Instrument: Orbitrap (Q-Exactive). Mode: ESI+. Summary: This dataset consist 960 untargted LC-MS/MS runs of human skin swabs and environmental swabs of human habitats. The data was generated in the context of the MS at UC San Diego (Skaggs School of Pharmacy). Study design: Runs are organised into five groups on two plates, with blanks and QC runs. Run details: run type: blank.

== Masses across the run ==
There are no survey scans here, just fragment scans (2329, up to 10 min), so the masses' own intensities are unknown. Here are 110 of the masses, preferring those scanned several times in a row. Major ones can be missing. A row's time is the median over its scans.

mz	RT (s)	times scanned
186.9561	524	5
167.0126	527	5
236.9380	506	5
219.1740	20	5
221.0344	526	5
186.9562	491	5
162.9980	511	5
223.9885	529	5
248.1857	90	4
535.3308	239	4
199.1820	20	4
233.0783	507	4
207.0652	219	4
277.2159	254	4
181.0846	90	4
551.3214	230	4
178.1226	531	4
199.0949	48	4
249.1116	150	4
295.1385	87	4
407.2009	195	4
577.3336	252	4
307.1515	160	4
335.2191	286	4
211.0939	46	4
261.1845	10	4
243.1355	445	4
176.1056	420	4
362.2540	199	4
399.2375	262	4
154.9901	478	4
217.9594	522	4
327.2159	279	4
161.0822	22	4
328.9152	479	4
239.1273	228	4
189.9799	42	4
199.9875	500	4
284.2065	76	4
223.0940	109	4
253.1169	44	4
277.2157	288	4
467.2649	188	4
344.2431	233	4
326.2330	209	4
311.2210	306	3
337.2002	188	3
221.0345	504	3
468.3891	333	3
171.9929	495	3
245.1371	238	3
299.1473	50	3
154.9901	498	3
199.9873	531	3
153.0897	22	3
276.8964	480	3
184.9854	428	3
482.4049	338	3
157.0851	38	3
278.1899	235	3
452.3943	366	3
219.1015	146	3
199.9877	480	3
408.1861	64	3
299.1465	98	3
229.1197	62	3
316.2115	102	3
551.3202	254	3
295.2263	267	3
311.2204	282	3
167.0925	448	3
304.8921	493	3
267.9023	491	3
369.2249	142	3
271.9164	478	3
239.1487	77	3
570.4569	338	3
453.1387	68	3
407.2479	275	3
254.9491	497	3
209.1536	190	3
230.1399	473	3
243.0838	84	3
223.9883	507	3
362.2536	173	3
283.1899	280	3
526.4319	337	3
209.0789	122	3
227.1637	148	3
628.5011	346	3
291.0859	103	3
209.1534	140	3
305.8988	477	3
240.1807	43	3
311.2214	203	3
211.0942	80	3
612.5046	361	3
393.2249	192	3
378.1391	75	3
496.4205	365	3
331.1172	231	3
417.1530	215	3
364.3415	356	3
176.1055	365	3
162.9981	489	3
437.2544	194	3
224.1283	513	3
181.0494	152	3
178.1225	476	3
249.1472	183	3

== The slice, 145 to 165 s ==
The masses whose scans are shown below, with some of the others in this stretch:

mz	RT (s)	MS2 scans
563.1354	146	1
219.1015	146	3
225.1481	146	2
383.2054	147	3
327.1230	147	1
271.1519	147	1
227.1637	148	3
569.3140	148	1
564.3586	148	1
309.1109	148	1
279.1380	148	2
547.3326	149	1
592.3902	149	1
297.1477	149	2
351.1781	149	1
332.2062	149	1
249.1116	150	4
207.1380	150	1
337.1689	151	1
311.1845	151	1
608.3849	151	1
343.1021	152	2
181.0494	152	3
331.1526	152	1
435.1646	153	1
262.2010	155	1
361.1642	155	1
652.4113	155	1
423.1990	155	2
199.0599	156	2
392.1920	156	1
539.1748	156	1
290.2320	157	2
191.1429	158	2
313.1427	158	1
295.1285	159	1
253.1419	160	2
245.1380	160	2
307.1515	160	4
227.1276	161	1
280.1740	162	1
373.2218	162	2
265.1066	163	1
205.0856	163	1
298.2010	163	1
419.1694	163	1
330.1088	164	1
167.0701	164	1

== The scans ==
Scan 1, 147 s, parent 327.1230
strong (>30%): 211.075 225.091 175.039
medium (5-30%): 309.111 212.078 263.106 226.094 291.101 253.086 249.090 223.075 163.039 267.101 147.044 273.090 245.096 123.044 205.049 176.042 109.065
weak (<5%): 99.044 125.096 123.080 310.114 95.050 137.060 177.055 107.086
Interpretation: The ion is C19H19O5+. Estimated probability 0.99.
Peak formulas, by exact mass: 99.044 = C5H7O2+; 109.065 = C7H9O+; 123.044 = C7H7O2+; 147.044 = C9H7O2+; 163.039 = C9H7O3+; 175.039 = C10H7O3+; 205.049 = C11H9O4+; 211.075 = C14H11O2+; 223.075 = C15H11O2+; 225.091 = C15H13O2+; 245.096 = C18H13O+; 249.090 = C17H13O2+ loss of C2H6O3; 253.086 = C16H13O3+ loss of C3H6O2; 263.106 = C18H15O2+ loss of CH2O2 + H2O; 267.101 = C17H15O3+ loss of C2H4O2; 273.090 = C19H13O2+ loss of 3 H2O; 291.101 = C19H15O3+ loss of 2 H2O

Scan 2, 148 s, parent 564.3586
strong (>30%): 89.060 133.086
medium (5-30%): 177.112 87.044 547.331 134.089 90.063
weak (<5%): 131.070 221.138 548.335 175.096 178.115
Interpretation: dodecaethylene glycol, C24H50O13, [M+NH4]+, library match (level 2). SMILES OCCOCCOCCOCCOCCOCCOCCOCCOCCOCCOCCOCCO. (Organooxygen compounds).
Peak formulas, by exact mass: 87.044 = C4H7O2+; 89.060 = C4H9O2+; 131.070 = C6H11O3+; 133.086 = C6H13O3+; 175.096 = C8H15O4+; 177.112 = C8H17O4+; 221.138 = C10H21O5+; 547.331 = C24H51O13+ loss of NH3

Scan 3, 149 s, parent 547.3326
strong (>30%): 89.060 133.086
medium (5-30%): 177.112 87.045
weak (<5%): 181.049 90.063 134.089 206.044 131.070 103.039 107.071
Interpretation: Comes out with scan 2, and together they fit one molecule, C24H50O13, as [M+NH4]+ there and [M+H]+ here. Likely dodecaethylene glycol, OCCOCCOCCOCCOCCOCCOCCOCCOCCOCCOCCOCCO (C24H50O13, [M+H]+). Estimated probability 0.83. Likely class: Organooxygen compounds.
Chance of each structure for C24H50O13 [M+H]+: dodecaethylene glycol, OCCOCCOCCOCCOCCOCCOCCOCCOCCOCCOCCOCCO 0.83; other 0.17
Peak formulas, by exact mass: 87.045 = C4H7O2+; 89.060 = C4H9O2+; 133.086 = C6H13O3+; 177.112 = C8H17O4+; 181.049 = C9H9O4+

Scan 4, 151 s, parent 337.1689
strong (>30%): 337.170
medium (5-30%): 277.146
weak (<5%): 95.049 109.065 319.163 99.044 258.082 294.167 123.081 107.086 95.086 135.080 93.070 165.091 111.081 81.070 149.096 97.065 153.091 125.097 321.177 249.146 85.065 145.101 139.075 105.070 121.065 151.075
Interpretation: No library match. No confident formula. By mass alone: 145.101 C11H13+, 121.065 C8H9O+, 111.081 C7H11O+, 109.065 C7H9O+, 107.086 C8H11+, 105.070 C8H9+, 99.044 C5H7O2+, 97.065 C6H9O+, 95.086 C7H11+, 95.049 C6H7O+, 93.070 C7H9+, 85.065 C5H9O+, 81.070 C6H9+.

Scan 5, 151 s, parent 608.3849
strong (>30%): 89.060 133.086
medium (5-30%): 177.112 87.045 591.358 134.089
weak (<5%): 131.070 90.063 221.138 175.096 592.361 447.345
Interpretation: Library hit: HO-PEG13-OH; C26H54O14; [M+NH4]+; OCCOCCOCCOCCOCCOCCOCCOCCOCCOCCOCCOCCOCCO.
Peak formulas, by exact mass: 87.045 = C4H7O2+; 89.060 = C4H9O2+; 133.086 = C6H13O3+; 177.112 = C8H17O4+; 221.138 = C10H21O5+

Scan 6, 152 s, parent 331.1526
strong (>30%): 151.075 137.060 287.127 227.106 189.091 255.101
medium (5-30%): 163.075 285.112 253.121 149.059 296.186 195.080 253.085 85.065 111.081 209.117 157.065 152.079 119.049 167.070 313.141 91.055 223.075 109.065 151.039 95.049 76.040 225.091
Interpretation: C19H23O5+; most likely C19H22O5 as [M+H]+. No structure assigned. Estimated probability 0.95.
Peak formulas, by exact mass: 85.065 = C5H9O+; 91.055 = C7H7+; 95.049 = C6H7O+; 109.065 = C7H9O+; 111.081 = C7H11O+; 119.049 = C8H7O+; 137.060 = C8H9O2+; 149.059 = C9H9O2+; 151.039 = C8H7O3+; 151.075 = C9H11O2+; 157.065 = C11H9O+; 163.075 = C10H11O2+; 167.070 = C9H11O3+; 189.091 = C12H13O2+; 195.080 = C14H11O+; 209.117 = C12H17O3+; 225.091 = C15H13O2+; 227.106 = C15H15O2+; 255.101 = C16H15O3+ loss of C3H8O2; 285.112 = C17H17O4+ loss of C2H6O; 287.127 = C17H19O4+ loss of C2H4O

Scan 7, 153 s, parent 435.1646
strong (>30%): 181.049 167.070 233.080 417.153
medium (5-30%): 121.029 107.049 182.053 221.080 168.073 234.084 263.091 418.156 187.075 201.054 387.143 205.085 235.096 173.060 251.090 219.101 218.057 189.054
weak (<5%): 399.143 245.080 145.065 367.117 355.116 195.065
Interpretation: C22H27O9+; most likely C22H26O9 as [M+H]+. No structure assigned. Estimated probability 0.98. Likely class: Furanoid lignans.
Chance of each structure for C22H26O9 [M+H]+: Ciwujiatone, COc1cc(C(=O)C2COC(c3cc(OC)c(O)c(OC)c3)C2CO)cc(OC)c1O 0.45; COc1cc(C2OCC3C2COC3(O)c2cc(OC)c(O)c(OC)c2)cc(OC)c1O (in silico) 0.03; other 0.52
Peak formulas, by exact mass: 107.049 = C7H7O+; 121.029 = C7H5O2+; 145.065 = C10H9O+; 167.070 = C9H11O3+; 173.060 = C11H9O2+; 181.049 = C9H9O4+; 187.075 = C12H11O2+; 189.054 = C11H9O3+; 195.065 = C10H11O4+; 201.054 = C12H9O3+; 205.085 = C12H13O3+; 221.080 = C12H13O4+; 233.080 = C13H13O4+; 235.096 = C13H15O4+; 263.091 = C14H15O5+; 367.117 = C21H19O6+; 387.143 = C21H23O7+ loss of CH4O2; 399.143 = C22H23O7+ loss of 2 H2O; 417.153 = C22H25O8+ loss of H2O

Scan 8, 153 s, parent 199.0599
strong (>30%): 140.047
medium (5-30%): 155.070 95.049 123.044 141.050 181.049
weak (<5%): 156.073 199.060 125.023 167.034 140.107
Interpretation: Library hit: Syringic acid; C9H10O5; [M+H]+; COc1cc(C(=O)O)cc(OC)c1O. Compound class: Benzenoids / Benzene and substituted derivatives.
Peak formulas, by exact mass: 95.049 = C6H7O+; 123.044 = C7H7O2+ loss of C2H4O3; 125.023 = C6H5O3+ loss of C3H6O2; 140.047 = C7H8O3+•; 155.070 = C8H11O3+ loss of CO2; 167.034 = C8H7O4+ loss of CH4O; 181.049 = C9H9O4+ loss of H2O; 199.060 = C9H11O5+ precursor

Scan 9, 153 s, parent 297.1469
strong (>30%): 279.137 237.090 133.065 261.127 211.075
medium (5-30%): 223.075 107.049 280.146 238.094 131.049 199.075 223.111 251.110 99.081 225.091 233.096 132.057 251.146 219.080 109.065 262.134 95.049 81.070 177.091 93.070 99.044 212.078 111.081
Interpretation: C19H21O3+; most likely C19H20O3 as [M+H]+. No structure assigned. Estimated probability 0.98.
Peak formulas, by exact mass: 81.070 = C6H9+; 93.070 = C7H9+; 95.049 = C6H7O+; 99.044 = C5H7O2+; 99.081 = C6H11O+; 107.049 = C7H7O+; 109.065 = C7H9O+; 111.081 = C7H11O+; 131.049 = C9H7O+; 132.057 = C9H8O+•; 133.065 = C9H9O+; 177.091 = C11H13O2+; 199.075 = C13H11O2+ loss of C6H10O; 211.075 = C14H11O2+ loss of C5H10O; 219.080 = C16H11O+; 223.075 = C15H11O2+ loss of C4H10O; 225.091 = C15H13O2+ loss of C4H8O; 233.096 = C17H13O+; 237.090 = C16H13O2+ loss of C3H8O; 261.127 = C19H17O+ loss of 2 H2O; 279.137 = C19H19O2+ loss of H2O; 280.146 = C19H20O2+•

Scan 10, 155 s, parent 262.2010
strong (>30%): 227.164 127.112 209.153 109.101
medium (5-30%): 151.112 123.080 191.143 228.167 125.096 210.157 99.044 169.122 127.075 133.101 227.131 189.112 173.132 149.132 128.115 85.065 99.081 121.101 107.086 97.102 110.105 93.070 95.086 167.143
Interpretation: C13H28NO4+; most likely C13H24O4 as [M+NH4]+. No structure assigned. Estimated probability 0.99.
Chance of each structure for C13H24O4 [M+NH4]+: CC(=O)CCC(O)C1(C)CCC(C(C)(C)O)O1 0.11; other 0.89
Peak formulas, by exact mass: 85.065 = C5H9O+; 93.070 = C7H9+; 95.086 = C7H11+; 97.102 = C7H13+; 99.044 = C5H7O2+; 99.081 = C6H11O+; 107.086 = C8H11+; 109.101 = C8H13+; 127.075 = C7H11O2+; 127.112 = C8H15O+; 133.101 = C10H13+; 149.132 = C11H17+; 151.112 = C10H15O+; 167.143 = C11H19O+; 169.122 = C10H17O2+; 173.132 = C13H17+; 189.112 = C9H17O4+ loss of C4H11N; 191.143 = C13H19O+; 209.153 = C13H21O2+ loss of 2 H2O + NH3; 227.164 = C13H23O3+ loss of H2O + NH3

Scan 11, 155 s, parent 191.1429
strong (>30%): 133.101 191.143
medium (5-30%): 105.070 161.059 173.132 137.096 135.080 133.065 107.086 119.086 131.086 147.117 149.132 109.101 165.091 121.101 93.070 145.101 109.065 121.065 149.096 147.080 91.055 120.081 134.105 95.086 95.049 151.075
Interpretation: Precursor ion composition C13H19O+; no structure assigned.
Peak formulas, by exact mass: 91.055 = C7H7+; 93.070 = C7H9+ loss of C6H10O; 95.049 = C6H7O+ loss of C7H12; 95.086 = C7H11+ loss of C6H8O; 105.070 = C8H9+ loss of C5H10O; 107.086 = C8H11+ loss of C5H8O; 109.065 = C7H9O+ loss of C6H10; 109.101 = C8H13+ loss of C5H6O; 119.086 = C9H11+ loss of C4H8O; 121.065 = C8H9O+ loss of C5H10; 131.086 = C10H11+ loss of C3H8O; 133.065 = C9H9O+ loss of C4H10; 133.101 = C10H13+ loss of C3H6O; 137.096 = C9H13O+ loss of C4H6; 145.101 = C11H13+ loss of C2H6O; 147.080 = C10H11O+ loss of C3H8; 147.117 = C11H15+ loss of C2H4O; 149.096 = C10H13O+ loss of C3H6; 149.132 = C11H17+ loss of C2H2O; 173.132 = C13H17+ loss of H2O; 191.143 = C13H19O+ precursor

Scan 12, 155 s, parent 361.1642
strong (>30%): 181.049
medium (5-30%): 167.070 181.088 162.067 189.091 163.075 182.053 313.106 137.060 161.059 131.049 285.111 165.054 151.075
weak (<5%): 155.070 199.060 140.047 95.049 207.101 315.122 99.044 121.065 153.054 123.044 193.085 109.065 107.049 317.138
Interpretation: C20H25O6+; most likely C20H24O6 as [M+H]+. No structure assigned. Estimated probability 0.95.
Peak formulas, by exact mass: 131.049 = C9H7O+; 137.060 = C8H9O2+; 151.075 = C9H11O2+; 155.070 = C8H11O3+; 161.059 = C10H9O2+; 162.067 = C10H10O2+•; 163.075 = C10H11O2+; 165.054 = C9H9O3+; 167.070 = C9H11O3+; 181.049 = C9H9O4+; 189.091 = C12H13O2+; 199.060 = C9H11O5+; 313.106 = C18H17O5+

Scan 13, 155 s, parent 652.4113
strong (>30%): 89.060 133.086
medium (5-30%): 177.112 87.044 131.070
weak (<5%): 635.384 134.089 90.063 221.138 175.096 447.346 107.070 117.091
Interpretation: C28H58O15, [M+NH4]+: HO-PEG14-OH or an isomer (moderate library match). C(COCCOCCO)OCCOCCOCCOCCOCCOCCOCCOCCOCCOCCOCCO.
Peak formulas, by exact mass: 87.044 = C4H7O2+; 89.060 = C4H9O2+; 117.091 = C6H13O2+; 131.070 = C6H11O3+; 133.086 = C6H13O3+; 175.096 = C8H15O4+; 177.112 = C8H17O4+; 221.138 = C10H21O5+

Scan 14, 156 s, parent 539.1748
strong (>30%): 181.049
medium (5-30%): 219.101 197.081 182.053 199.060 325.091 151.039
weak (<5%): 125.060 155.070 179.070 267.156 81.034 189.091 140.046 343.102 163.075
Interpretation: C25H31O13+; most likely C25H30O13 as [M+H]+. No structure assigned. Estimated probability 0.99. Likely class: Tannins.
Chance of each structure for C25H30O13 [M+H]+: COc1cc(C(=O)CCO)ccc1OC1OC(COC(=O)c2cc(OC)c(O)c(OC)c2)C(O)C(O)C1O (in silico) 0.09; COc1cc(C(=O)CCOC2OC(COC(=O)c3cc(OC)c(O)c(OC)c3)C(O)C(O)C2O)ccc1O (in silico) 0.03; other 0.88
Peak formulas, by exact mass: 125.060 = C7H9O2+; 151.039 = C8H7O3+; 155.070 = C8H11O3+; 181.049 = C9H9O4+; 197.081 = C10H13O4+; 199.060 = C9H11O5+; 219.101 = C13H15O3+; 325.091 = C15H17O8+

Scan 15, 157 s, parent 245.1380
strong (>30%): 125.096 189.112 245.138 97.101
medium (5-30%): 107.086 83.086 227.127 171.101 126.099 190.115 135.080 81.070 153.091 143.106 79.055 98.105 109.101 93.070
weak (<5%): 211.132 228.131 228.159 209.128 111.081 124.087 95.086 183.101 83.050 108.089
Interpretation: The ion is C12H21O5+. May be an in-source fragment. Estimated probability 0.99.
Peak formulas, by exact mass: 79.055 = C6H7+; 81.070 = C6H9+; 83.086 = C6H11+; 93.070 = C7H9+; 97.101 = C7H13+; 107.086 = C8H11+; 109.101 = C8H13+; 143.106 = C8H15O2+; 153.091 = C9H13O2+ loss of C3H8O3; 171.101 = C9H15O3+ loss of C3H6O2; 189.112 = C9H17O4+ loss of C3H4O; 245.138 = C12H21O5+ precursor

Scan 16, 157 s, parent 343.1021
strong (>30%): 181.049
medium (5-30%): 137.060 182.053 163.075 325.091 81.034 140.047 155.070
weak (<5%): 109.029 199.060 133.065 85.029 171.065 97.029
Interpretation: The ion is C15H19O9+. Estimated probability 1.00.
Peak formulas, by exact mass: 81.034 = C5H5O+; 109.029 = C6H5O2+; 137.060 = C8H9O2+; 155.070 = C8H11O3+; 163.075 = C10H11O2+; 181.049 = C9H9O4+; 199.060 = C9H11O5+; 325.091 = C15H17O8+ loss of H2O

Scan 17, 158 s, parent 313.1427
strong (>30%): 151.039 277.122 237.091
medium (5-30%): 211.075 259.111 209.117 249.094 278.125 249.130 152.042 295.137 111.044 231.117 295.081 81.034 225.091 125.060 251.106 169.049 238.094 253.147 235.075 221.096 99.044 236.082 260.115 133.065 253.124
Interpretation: The ion is C19H21O4+. Estimated probability 0.98.
Peak formulas, by exact mass: 81.034 = C5H5O+; 99.044 = C5H7O2+; 111.044 = C6H7O2+; 125.060 = C7H9O2+; 133.065 = C9H9O+; 151.039 = C8H7O3+; 169.049 = C8H9O4+; 209.117 = C12H17O3+; 211.075 = C14H11O2+; 221.096 = C16H13O+ loss of C3H8O3; 225.091 = C15H13O2+ loss of C4H8O2; 231.117 = C18H15+; 235.075 = C16H11O2+; 237.091 = C16H13O2+ loss of C3H8O2; 251.106 = C17H15O2+ loss of C2H6O2; 259.111 = C19H15O+ loss of 3 H2O; 277.122 = C19H17O2+ loss of 2 H2O

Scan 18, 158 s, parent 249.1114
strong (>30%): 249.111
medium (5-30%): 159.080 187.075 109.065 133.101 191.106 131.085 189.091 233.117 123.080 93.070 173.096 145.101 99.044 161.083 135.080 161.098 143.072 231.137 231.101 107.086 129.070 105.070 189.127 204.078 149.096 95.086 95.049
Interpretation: The ion is C14H17O4+. Estimated probability 0.99.
Peak formulas, by exact mass: 93.070 = C7H9+; 95.049 = C6H7O+; 95.086 = C7H11+; 99.044 = C5H7O2+; 105.070 = C8H9+; 107.086 = C8H11+; 109.065 = C7H9O+; 129.070 = C10H9+; 131.085 = C10H11+; 133.101 = C10H13+; 145.101 = C11H13+; 149.096 = C10H13O+; 159.080 = C11H11O+ loss of C3H6O3; 173.096 = C12H13O+ loss of C2H4O3; 187.075 = C12H11O2+ loss of C2H6O2; 189.091 = C12H13O2+ loss of C2H4O2; 191.106 = C12H15O2+ loss of C2H2O2; 204.078 = C12H12O3+•; 231.101 = C14H15O3+ loss of H2O; 249.111 = C14H17O4+ precursor

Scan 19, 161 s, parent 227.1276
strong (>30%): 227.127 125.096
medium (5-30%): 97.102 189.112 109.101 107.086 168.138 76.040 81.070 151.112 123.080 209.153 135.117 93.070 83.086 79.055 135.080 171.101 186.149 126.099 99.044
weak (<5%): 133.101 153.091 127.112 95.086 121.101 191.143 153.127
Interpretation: The ion is C12H19O4+. Estimated probability 1.00.
Peak formulas, by exact mass: 79.055 = C6H7+; 81.070 = C6H9+; 83.086 = C6H11+; 93.070 = C7H9+; 95.086 = C7H11+; 97.102 = C7H13+; 99.044 = C5H7O2+; 107.086 = C8H11+; 109.101 = C8H13+; 127.112 = C8H15O+; 133.101 = C10H13+ loss of C2H6O4; 135.117 = C10H15+ loss of C2H4O4; 151.112 = C10H15O+ loss of C2H4O3; 153.091 = C9H13O2+ loss of C3H6O2; 153.127 = C10H17O+ loss of C2H2O3; 171.101 = C9H15O3+ loss of C3H4O; 189.112 = C9H17O4+ loss of C3H2; 227.127 = C12H19O4+ precursor

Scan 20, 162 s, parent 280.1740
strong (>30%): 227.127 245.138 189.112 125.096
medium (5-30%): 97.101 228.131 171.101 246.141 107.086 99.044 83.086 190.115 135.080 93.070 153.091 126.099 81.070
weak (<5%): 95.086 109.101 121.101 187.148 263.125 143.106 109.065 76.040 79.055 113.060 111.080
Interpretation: C12H26NO6+; most likely C12H22O6 as [M+NH4]+. No structure assigned. Estimated probability 0.98.
Peak formulas, by exact mass: 81.070 = C6H9+; 83.086 = C6H11+; 93.070 = C7H9+; 95.086 = C7H11+; 97.101 = C7H13+; 99.044 = C5H7O2+; 107.086 = C8H11+; 109.101 = C8H13+; 143.106 = C8H15O2+; 153.091 = C9H13O2+; 171.101 = C9H15O3+; 189.112 = C9H17O4+ loss of C3H9NO2; 227.127 = C12H19O4+ loss of 2 H2O + NH3; 245.138 = C12H21O5+ loss of H2O + NH3

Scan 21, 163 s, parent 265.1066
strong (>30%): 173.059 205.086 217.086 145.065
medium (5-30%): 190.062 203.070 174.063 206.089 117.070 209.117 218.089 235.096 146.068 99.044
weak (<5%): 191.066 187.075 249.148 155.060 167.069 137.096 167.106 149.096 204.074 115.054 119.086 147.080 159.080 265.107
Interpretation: The ion is C14H17O5+. Estimated probability 1.00.
Peak formulas, by exact mass: 99.044 = C5H7O2+; 117.070 = C9H9+; 145.065 = C10H9O+; 173.059 = C11H9O2+ loss of C3H8O3; 190.062 = C11H10O3+•; 203.070 = C12H11O3+ loss of C2H6O2; 205.086 = C12H13O3+ loss of C2H4O2; 209.117 = C12H17O3+ loss of C2O2; 217.086 = C13H13O3+ loss of CH4O2; 235.096 = C13H15O4+ loss of CH2O; 265.107 = C14H17O5+ precursor

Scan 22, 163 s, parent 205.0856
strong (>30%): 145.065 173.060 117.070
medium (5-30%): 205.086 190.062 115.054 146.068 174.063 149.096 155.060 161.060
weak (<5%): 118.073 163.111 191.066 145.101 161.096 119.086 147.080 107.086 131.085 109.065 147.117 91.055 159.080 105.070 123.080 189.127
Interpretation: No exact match. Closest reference: Sinapyl alcohol, COc1cc(C=CCO)cc(OC)c1O ([M+H-H2O]+ 193.0859), shifted by +12.0000 (+C). That gives C12H13O3+. Treat the relationship as a lead only.
Peak formulas, by exact mass: 91.055 = C7H7+; 105.070 = C8H9+; 107.086 = C8H11+ loss of C4H2O3; 109.065 = C7H9O+ loss of C5H4O2; 115.054 = C9H7+ loss of C3H6O3; 117.070 = C9H9+ loss of C3H4O3; 119.086 = C9H11+ loss of C3H2O3; 131.085 = C10H11+ loss of C2H2O3; 145.065 = C10H9O+ loss of C2H4O2; 147.080 = C10H11O+ loss of C2H2O2; 161.060 = C10H9O2+ loss of C2H4O; 173.060 = C11H9O2+ loss of CH4O; 190.062 = C11H10O3+•; 205.086 = C12H13O3+ precursor

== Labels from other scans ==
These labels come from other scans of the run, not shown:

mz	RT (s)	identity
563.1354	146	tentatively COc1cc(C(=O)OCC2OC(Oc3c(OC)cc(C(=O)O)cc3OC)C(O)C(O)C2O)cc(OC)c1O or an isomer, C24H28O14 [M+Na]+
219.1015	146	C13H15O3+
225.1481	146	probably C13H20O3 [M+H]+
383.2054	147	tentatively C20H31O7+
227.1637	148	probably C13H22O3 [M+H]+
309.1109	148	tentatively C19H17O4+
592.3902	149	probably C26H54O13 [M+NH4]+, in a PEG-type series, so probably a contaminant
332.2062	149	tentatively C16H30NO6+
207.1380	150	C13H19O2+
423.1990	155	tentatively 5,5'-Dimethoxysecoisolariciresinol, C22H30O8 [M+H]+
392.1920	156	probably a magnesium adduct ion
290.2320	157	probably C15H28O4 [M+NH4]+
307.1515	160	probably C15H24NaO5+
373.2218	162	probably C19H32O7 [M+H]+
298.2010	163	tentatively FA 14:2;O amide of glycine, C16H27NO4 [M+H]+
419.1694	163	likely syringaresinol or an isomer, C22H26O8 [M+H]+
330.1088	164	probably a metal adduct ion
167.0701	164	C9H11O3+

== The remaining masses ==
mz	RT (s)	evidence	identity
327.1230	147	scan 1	C19H19O5+
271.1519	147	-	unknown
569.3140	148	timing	probably [M+Na]+ of the molecule that gives 547.3326 (likely dodecaethylene glycol), usually a lab contaminant
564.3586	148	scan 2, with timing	probably [M+NH4]+ of the molecule that gives 547.3326 (likely dodecaethylene glycol), usually a lab contaminant
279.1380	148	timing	probably [M+H-H2O]+ of the molecule that gives 297.1477 (C19H20O3)
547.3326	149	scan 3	likely dodecaethylene glycol, C24H50O13 [M+H]+, usually a lab contaminant
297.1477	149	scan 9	probably C19H20O3 [M+H]+
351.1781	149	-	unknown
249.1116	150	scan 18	C14H17O4+
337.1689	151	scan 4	unknown
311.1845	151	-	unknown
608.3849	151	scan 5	putatively HO-PEG13-OH, C26H54O14 [M+NH4]+, usually a lab contaminant
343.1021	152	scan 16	C15H19O9+
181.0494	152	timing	probably [M+H-H2O]+ of the molecule that gives 199.0599 (putatively Syringic acid)
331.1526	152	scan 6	probably C19H22O5 [M+H]+
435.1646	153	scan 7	probably C22H26O9 [M+H]+
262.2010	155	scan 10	probably C13H24O4 [M+NH4]+
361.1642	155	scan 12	probably C20H24O6 [M+H]+
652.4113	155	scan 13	tentatively HO-PEG14-OH or an isomer, C28H58O15 [M+NH4]+, usually a lab contaminant
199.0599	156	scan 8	putatively Syringic acid, C9H10O5 [M+H]+
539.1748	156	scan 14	probably C25H30O13 [M+H]+
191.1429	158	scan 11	C13H19O+
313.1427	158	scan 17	C19H21O4+
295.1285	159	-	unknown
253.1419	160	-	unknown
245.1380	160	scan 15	C12H21O5+
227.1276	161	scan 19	C12H19O4+
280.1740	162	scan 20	probably C12H22O6 [M+NH4]+
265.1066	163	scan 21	C14H17O5+
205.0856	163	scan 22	C12H13O3+

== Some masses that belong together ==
- At 149 s, 3 masses probably come from one molecule, likely dodecaethylene glycol (C24H50O13), usually a lab contaminant: 547.3326 [M+H]+, 569.3140 [M+Na]+ and 564.3586 [M+NH4]+.
- At 149 s, 2 masses probably come from one molecule, C19H20O3: 297.1477 [M+H]+ and 279.1380 [M+H-H2O]+.
- At 156 s, 2 masses probably come from one molecule, putatively Syringic acid (C9H10O5): 199.0599 [M+H]+ and 181.0494 [M+H-H2O]+.